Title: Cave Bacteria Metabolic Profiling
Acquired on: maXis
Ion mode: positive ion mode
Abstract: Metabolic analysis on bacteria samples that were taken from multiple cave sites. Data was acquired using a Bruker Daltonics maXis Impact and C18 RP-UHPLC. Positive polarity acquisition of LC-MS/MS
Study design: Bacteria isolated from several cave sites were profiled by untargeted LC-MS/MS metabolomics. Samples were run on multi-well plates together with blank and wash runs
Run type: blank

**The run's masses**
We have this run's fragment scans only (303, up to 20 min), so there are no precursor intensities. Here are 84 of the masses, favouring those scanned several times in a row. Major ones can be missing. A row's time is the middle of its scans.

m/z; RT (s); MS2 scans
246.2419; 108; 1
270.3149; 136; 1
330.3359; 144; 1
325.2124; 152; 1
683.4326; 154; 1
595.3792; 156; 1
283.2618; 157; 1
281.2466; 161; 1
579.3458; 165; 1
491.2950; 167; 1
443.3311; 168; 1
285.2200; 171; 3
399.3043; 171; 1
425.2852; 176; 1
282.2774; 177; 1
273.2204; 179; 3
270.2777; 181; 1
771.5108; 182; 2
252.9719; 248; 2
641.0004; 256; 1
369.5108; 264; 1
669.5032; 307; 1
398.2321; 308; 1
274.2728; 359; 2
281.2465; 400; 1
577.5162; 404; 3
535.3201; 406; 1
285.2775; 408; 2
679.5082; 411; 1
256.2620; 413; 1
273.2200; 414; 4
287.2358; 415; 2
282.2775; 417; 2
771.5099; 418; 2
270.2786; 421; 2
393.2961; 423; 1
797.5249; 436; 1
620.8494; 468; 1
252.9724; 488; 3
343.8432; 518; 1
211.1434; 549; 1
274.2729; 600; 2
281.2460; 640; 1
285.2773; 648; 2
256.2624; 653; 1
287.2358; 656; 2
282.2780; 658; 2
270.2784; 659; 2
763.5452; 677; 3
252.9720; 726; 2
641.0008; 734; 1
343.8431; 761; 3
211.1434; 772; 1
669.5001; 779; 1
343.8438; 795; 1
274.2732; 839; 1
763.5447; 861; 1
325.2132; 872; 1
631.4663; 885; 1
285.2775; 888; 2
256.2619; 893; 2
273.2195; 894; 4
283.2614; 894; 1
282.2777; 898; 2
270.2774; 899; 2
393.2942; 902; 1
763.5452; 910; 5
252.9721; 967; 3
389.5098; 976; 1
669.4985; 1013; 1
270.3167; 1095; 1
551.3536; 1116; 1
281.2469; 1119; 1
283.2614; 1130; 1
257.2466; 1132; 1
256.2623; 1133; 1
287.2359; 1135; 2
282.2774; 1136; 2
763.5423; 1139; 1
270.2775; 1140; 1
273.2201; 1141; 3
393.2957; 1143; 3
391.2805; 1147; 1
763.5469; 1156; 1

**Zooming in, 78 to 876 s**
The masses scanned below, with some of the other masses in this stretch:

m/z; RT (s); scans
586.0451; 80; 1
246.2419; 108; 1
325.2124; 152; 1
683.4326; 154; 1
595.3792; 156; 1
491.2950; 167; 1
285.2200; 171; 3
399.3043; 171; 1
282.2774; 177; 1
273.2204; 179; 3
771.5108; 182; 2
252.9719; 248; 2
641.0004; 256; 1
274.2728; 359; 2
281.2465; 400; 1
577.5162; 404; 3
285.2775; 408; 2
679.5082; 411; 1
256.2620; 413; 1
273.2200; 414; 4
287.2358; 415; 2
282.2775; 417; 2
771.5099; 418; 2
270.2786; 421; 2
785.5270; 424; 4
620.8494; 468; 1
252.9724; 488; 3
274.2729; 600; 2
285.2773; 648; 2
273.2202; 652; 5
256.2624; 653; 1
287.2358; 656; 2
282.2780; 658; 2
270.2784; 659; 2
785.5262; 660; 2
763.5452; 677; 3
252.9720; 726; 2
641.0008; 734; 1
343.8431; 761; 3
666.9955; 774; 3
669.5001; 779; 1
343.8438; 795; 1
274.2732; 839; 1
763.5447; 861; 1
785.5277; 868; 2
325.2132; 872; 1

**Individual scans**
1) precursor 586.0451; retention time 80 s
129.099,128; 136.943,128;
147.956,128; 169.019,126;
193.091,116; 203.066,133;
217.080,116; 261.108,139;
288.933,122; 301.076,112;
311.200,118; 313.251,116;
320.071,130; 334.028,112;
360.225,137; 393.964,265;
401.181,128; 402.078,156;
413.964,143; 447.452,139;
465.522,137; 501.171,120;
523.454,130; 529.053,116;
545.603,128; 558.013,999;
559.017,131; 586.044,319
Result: Mass differences fit C2H4 to 558.013.

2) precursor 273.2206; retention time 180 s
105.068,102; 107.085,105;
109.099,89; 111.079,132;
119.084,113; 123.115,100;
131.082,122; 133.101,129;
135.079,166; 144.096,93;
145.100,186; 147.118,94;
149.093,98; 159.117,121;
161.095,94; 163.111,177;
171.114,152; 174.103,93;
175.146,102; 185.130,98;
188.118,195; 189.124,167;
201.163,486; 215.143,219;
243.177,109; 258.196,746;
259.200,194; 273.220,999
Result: Composition C19H29O+; not identified further. Estimated probability 0.99.
Peaks: 105.068: C8H9+; 107.085: C8H11+; 109.099: C8H13+; 111.079: C7H11O+; 119.084: C9H11+; 123.115: C9H15+; 133.101: C10H13+; 135.079: C9H11O+; 145.100: C11H13+; 147.118: C11H15+; 159.117: C12H15+; 161.095: C11H13O+; 163.111: C11H15O+; 175.146: C13H19+ (C6H10O lost); 201.163: C15H21+ (C4H8O lost); 215.143: C15H19O+ (C4H10 lost); 243.177: C17H23O+ (C2H6 lost); 273.220: C19H29O+ precursor

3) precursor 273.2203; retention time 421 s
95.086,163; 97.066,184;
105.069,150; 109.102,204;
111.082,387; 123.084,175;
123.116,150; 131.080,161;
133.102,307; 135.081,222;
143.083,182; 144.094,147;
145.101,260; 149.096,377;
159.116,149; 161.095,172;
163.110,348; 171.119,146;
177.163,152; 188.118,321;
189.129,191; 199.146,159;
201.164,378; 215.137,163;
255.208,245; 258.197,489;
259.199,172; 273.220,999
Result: Composition C19H29O+; not identified further. Estimated probability 0.95.
Peaks: 95.086: C7H11+; 97.066: C6H9O+; 105.069: C8H9+; 109.102: C8H13+; 111.082: C7H11O+; 123.116: C9H15+; 133.102: C10H13+; 135.081: C9H11O+; 145.101: C11H13+; 149.096: C10H13O+; 159.116: C12H15+; 161.095: C11H13O+; 163.110: C11H15O+; 171.119: C13H15+; 177.163: C13H21+ (C6H8O lost); 189.129: C13H17O+ (C6H12 lost); 199.146: C15H19+ (C4H10O lost); 201.164: C15H21+ (C4H8O lost); 255.208: C19H27+ (H2O lost); 273.220: C19H29O+ precursor

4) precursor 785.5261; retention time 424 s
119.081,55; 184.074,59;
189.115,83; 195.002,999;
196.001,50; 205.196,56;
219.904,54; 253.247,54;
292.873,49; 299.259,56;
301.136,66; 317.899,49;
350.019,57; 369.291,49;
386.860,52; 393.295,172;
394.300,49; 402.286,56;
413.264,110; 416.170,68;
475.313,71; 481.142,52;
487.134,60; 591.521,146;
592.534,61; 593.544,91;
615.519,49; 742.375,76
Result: Best ion formula, uncertain: C41H79NaO10P+.
Peaks: 195.002: C3H9NaO6P+; 205.196: C15H25+; 299.259: C18H35O3+

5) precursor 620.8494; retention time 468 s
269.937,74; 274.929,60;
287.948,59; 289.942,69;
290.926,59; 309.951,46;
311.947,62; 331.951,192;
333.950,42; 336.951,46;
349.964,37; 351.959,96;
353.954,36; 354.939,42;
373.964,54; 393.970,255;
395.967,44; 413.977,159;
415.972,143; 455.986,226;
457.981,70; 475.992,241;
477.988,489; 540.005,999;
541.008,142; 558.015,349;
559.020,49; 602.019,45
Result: Likely inorganic or metal-containing ion. Estimated probability 0.80.

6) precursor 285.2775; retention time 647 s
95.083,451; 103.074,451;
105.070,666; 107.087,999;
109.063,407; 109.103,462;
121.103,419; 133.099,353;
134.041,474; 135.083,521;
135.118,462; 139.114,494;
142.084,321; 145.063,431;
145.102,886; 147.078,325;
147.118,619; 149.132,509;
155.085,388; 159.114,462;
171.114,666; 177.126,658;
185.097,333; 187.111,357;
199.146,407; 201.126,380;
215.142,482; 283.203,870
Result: Best ion formula, uncertain: C18H37O2+. Some main peaks are unassigned, so the spectrum may be mixed.

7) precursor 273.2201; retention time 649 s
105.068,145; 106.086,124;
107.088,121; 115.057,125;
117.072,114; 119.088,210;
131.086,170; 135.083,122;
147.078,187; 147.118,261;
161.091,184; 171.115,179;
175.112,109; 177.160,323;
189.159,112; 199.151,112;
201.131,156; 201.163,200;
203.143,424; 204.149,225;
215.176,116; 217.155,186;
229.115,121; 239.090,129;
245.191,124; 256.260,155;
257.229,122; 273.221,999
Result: Best ion formula, uncertain: C19H29O+.

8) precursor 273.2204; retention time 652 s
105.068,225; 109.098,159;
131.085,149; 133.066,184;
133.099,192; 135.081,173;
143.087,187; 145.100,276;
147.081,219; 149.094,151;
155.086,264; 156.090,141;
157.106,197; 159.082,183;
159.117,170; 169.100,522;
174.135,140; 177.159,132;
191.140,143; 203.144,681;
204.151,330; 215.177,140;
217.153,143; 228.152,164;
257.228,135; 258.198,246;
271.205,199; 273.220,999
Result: Best ion formula, uncertain: C19H29O+.

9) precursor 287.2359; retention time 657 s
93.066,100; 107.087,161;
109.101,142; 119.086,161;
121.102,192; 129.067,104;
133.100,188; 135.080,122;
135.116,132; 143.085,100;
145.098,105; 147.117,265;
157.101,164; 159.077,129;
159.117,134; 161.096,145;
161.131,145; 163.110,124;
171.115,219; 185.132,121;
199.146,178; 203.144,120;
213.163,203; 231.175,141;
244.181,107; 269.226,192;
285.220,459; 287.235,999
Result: Composition C20H31O+; not identified further. Estimated probability 1.00.
Peaks: 107.087: C8H11+; 109.101: C8H13+; 119.086: C9H11+; 121.102: C9H13+; 133.100: C10H13+; 135.080: C9H11O+; 135.116: C10H15+; 143.085: C11H11+; 147.117: C11H15+; 157.101: C12H13+; 159.117: C12H15+; 161.096: C11H13O+; 161.131: C12H17+; 171.115: C13H15+; 185.132: C14H17+; 203.144: C14H19O+ (C6H12 lost); 213.163: C16H21+ (C4H10O lost); 231.175: C16H23O+ (C4H8 lost); 269.226: C20H29+ (H2O lost); 287.235: C20H31O+ precursor

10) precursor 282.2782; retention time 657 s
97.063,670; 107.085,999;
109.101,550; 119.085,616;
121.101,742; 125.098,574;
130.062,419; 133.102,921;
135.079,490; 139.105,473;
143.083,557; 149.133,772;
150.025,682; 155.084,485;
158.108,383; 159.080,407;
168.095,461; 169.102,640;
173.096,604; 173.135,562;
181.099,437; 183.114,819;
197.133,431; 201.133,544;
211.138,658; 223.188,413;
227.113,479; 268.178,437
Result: Best ion formula, uncertain: C18H36NO+. A better scan would help confirm this. Some main peaks are unassigned, so the spectrum may be mixed.

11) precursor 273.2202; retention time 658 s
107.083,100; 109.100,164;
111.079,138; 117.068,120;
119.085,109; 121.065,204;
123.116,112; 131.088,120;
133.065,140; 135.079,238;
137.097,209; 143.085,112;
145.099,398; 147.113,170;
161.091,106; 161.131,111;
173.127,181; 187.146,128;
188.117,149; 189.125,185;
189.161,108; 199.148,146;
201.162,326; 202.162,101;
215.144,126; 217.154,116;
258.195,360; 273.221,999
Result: Best ion formula, uncertain: C19H29O+.

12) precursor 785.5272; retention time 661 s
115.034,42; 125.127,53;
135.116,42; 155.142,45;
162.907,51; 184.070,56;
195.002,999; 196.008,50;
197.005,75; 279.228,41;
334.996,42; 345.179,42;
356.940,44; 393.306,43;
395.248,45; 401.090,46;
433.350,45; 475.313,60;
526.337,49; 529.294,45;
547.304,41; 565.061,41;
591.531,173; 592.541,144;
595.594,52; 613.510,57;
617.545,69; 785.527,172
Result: Best ion formula, uncertain: C41H79NaO10P+.
Peaks: 155.142: C10H19O+; 195.002: C3H9NaO6P+; 279.228: C16H32NaO2+; 433.350: C24H49O6+; 475.313: C23H49NaO6P+; 785.527: C41H79NaO10P+ precursor

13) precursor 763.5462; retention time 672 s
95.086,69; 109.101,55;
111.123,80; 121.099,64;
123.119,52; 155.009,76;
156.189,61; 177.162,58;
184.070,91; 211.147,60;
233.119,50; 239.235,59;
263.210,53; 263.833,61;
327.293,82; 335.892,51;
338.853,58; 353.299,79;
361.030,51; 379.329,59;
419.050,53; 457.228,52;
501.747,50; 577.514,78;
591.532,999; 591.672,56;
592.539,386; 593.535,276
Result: Best ion formula, uncertain: C41H80O10P+.
Peaks: 95.086: C7H11+; 109.101: C8H13+; 121.099: C9H13+; 123.119: C9H15+; 155.009: C3H8O5P+; 177.162: C13H21+; 233.119: C14H17O3+; 239.235: C16H31O+; 327.293: C20H39O3+

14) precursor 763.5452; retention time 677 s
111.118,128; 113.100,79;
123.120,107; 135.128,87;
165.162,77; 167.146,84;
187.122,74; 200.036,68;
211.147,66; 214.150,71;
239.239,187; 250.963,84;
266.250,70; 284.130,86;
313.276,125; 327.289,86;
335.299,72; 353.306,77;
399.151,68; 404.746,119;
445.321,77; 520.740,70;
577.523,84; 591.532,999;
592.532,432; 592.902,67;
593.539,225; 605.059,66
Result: Best ion formula, uncertain: C41H80O10P+.
Peaks: 111.118: C8H15+; 239.239: C16H31O+; 313.276: C19H37O3+; 327.289: C20H39O3+; 353.306: C22H41O3+; 445.321: C24H45O7+; 577.523: C37H69O4+

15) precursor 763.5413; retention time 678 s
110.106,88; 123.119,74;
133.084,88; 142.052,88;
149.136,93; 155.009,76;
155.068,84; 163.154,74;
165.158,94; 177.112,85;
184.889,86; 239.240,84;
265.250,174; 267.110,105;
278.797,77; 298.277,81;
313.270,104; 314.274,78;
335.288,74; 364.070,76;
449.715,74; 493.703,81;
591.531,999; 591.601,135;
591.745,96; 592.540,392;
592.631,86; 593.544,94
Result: Best ion formula, uncertain: C41H80O10P+.
Peaks: 155.009: C3H8O5P+; 265.250: C18H33O+

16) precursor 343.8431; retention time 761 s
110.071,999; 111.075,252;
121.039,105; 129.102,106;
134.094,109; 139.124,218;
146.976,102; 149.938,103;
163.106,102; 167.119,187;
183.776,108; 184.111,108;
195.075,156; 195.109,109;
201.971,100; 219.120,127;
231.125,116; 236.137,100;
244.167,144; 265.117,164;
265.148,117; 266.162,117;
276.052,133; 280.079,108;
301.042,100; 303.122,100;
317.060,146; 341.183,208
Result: By mass alone: 139.124 C8H15N2+.

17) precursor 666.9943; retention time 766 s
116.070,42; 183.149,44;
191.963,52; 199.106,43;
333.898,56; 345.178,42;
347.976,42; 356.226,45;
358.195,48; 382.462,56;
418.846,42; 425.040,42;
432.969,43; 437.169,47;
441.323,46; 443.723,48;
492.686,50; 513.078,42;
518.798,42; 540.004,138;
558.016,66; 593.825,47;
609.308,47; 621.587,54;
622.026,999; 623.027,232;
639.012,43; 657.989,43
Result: Candidate ion formulas, none certain: C18H17F2N2O21S+, score 0.17.

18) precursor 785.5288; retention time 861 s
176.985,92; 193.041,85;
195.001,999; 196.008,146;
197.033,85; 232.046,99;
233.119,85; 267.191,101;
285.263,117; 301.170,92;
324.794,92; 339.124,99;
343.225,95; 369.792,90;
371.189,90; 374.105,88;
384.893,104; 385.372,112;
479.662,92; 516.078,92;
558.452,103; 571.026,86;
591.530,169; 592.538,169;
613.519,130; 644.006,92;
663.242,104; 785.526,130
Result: Best ion formula, uncertain: C41H79NaO10P+.
Peaks: 197.033: C7H11NaO3P+; 233.119: C14H17O3+; 267.191: C14H28NaO3+; 385.372: C24H49O3+; 785.526: C41H79NaO10P+ precursor

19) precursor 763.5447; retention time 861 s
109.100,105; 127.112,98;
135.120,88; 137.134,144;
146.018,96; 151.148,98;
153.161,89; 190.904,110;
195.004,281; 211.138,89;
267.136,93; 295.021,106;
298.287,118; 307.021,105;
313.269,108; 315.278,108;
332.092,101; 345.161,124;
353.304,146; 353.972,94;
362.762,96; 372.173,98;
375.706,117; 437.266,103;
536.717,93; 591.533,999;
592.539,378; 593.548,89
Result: Best ion formula, uncertain: C41H80O10P+.
Peaks: 109.100: C8H13+; 127.112: C8H15O+; 137.134: C10H17+; 151.148: C11H19+; 195.004: C5H8O6P+; 353.304: C22H41O3+; 437.266: C21H42O7P+

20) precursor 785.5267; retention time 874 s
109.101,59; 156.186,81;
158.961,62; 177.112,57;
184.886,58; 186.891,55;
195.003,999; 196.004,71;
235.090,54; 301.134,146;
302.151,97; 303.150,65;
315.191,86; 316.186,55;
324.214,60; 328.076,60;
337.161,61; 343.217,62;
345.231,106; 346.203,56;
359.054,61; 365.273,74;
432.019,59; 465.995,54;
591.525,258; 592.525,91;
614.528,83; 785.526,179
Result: Best ion formula, uncertain: C41H79NaO10P+. Estimated probability 0.64.
Peaks: 195.003: C3H9NaO6P+; 365.273: C22H37O4+; 785.526: C41H79NaO10P+ precursor

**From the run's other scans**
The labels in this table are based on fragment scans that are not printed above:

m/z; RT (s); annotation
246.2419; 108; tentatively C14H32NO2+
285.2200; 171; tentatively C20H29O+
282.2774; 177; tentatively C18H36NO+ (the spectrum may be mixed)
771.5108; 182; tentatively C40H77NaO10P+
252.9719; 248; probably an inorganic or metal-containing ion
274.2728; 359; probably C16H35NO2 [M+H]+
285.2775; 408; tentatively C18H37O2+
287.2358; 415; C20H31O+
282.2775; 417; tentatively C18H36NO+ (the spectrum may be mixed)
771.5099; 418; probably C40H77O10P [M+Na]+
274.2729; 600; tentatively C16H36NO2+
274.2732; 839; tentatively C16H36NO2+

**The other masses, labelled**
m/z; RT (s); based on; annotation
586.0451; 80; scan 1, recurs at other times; unassigned (perhaps background, or a peak's tail)
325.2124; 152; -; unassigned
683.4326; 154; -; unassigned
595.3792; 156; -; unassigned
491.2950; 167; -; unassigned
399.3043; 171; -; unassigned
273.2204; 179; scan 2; C19H29O+
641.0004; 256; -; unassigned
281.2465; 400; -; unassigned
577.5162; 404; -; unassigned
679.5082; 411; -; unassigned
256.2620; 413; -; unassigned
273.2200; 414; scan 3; C19H29O+
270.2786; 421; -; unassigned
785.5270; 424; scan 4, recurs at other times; tentatively C41H79NaO10P+ (perhaps background, or a peak's tail)
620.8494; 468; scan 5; probably an inorganic or metal-containing ion
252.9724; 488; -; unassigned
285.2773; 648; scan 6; tentatively C18H37O2+ (the spectrum may be mixed)
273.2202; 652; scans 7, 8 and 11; tentatively C19H29O+
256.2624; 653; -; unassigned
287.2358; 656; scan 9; C20H31O+
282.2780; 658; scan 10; tentatively C18H36NO+ (the spectrum may be mixed)
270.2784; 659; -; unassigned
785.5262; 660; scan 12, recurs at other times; tentatively C41H79NaO10P+ (perhaps background, or a peak's tail)
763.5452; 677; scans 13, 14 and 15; tentatively C41H80O10P+
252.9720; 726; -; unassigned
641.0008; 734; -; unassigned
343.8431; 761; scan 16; unassigned
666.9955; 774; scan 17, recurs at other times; unassigned (perhaps background, or a peak's tail)
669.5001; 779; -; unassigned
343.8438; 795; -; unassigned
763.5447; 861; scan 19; tentatively C41H80O10P+
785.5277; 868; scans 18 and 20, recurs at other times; tentatively C41H79NaO10P+ (perhaps background, or a peak's tail)
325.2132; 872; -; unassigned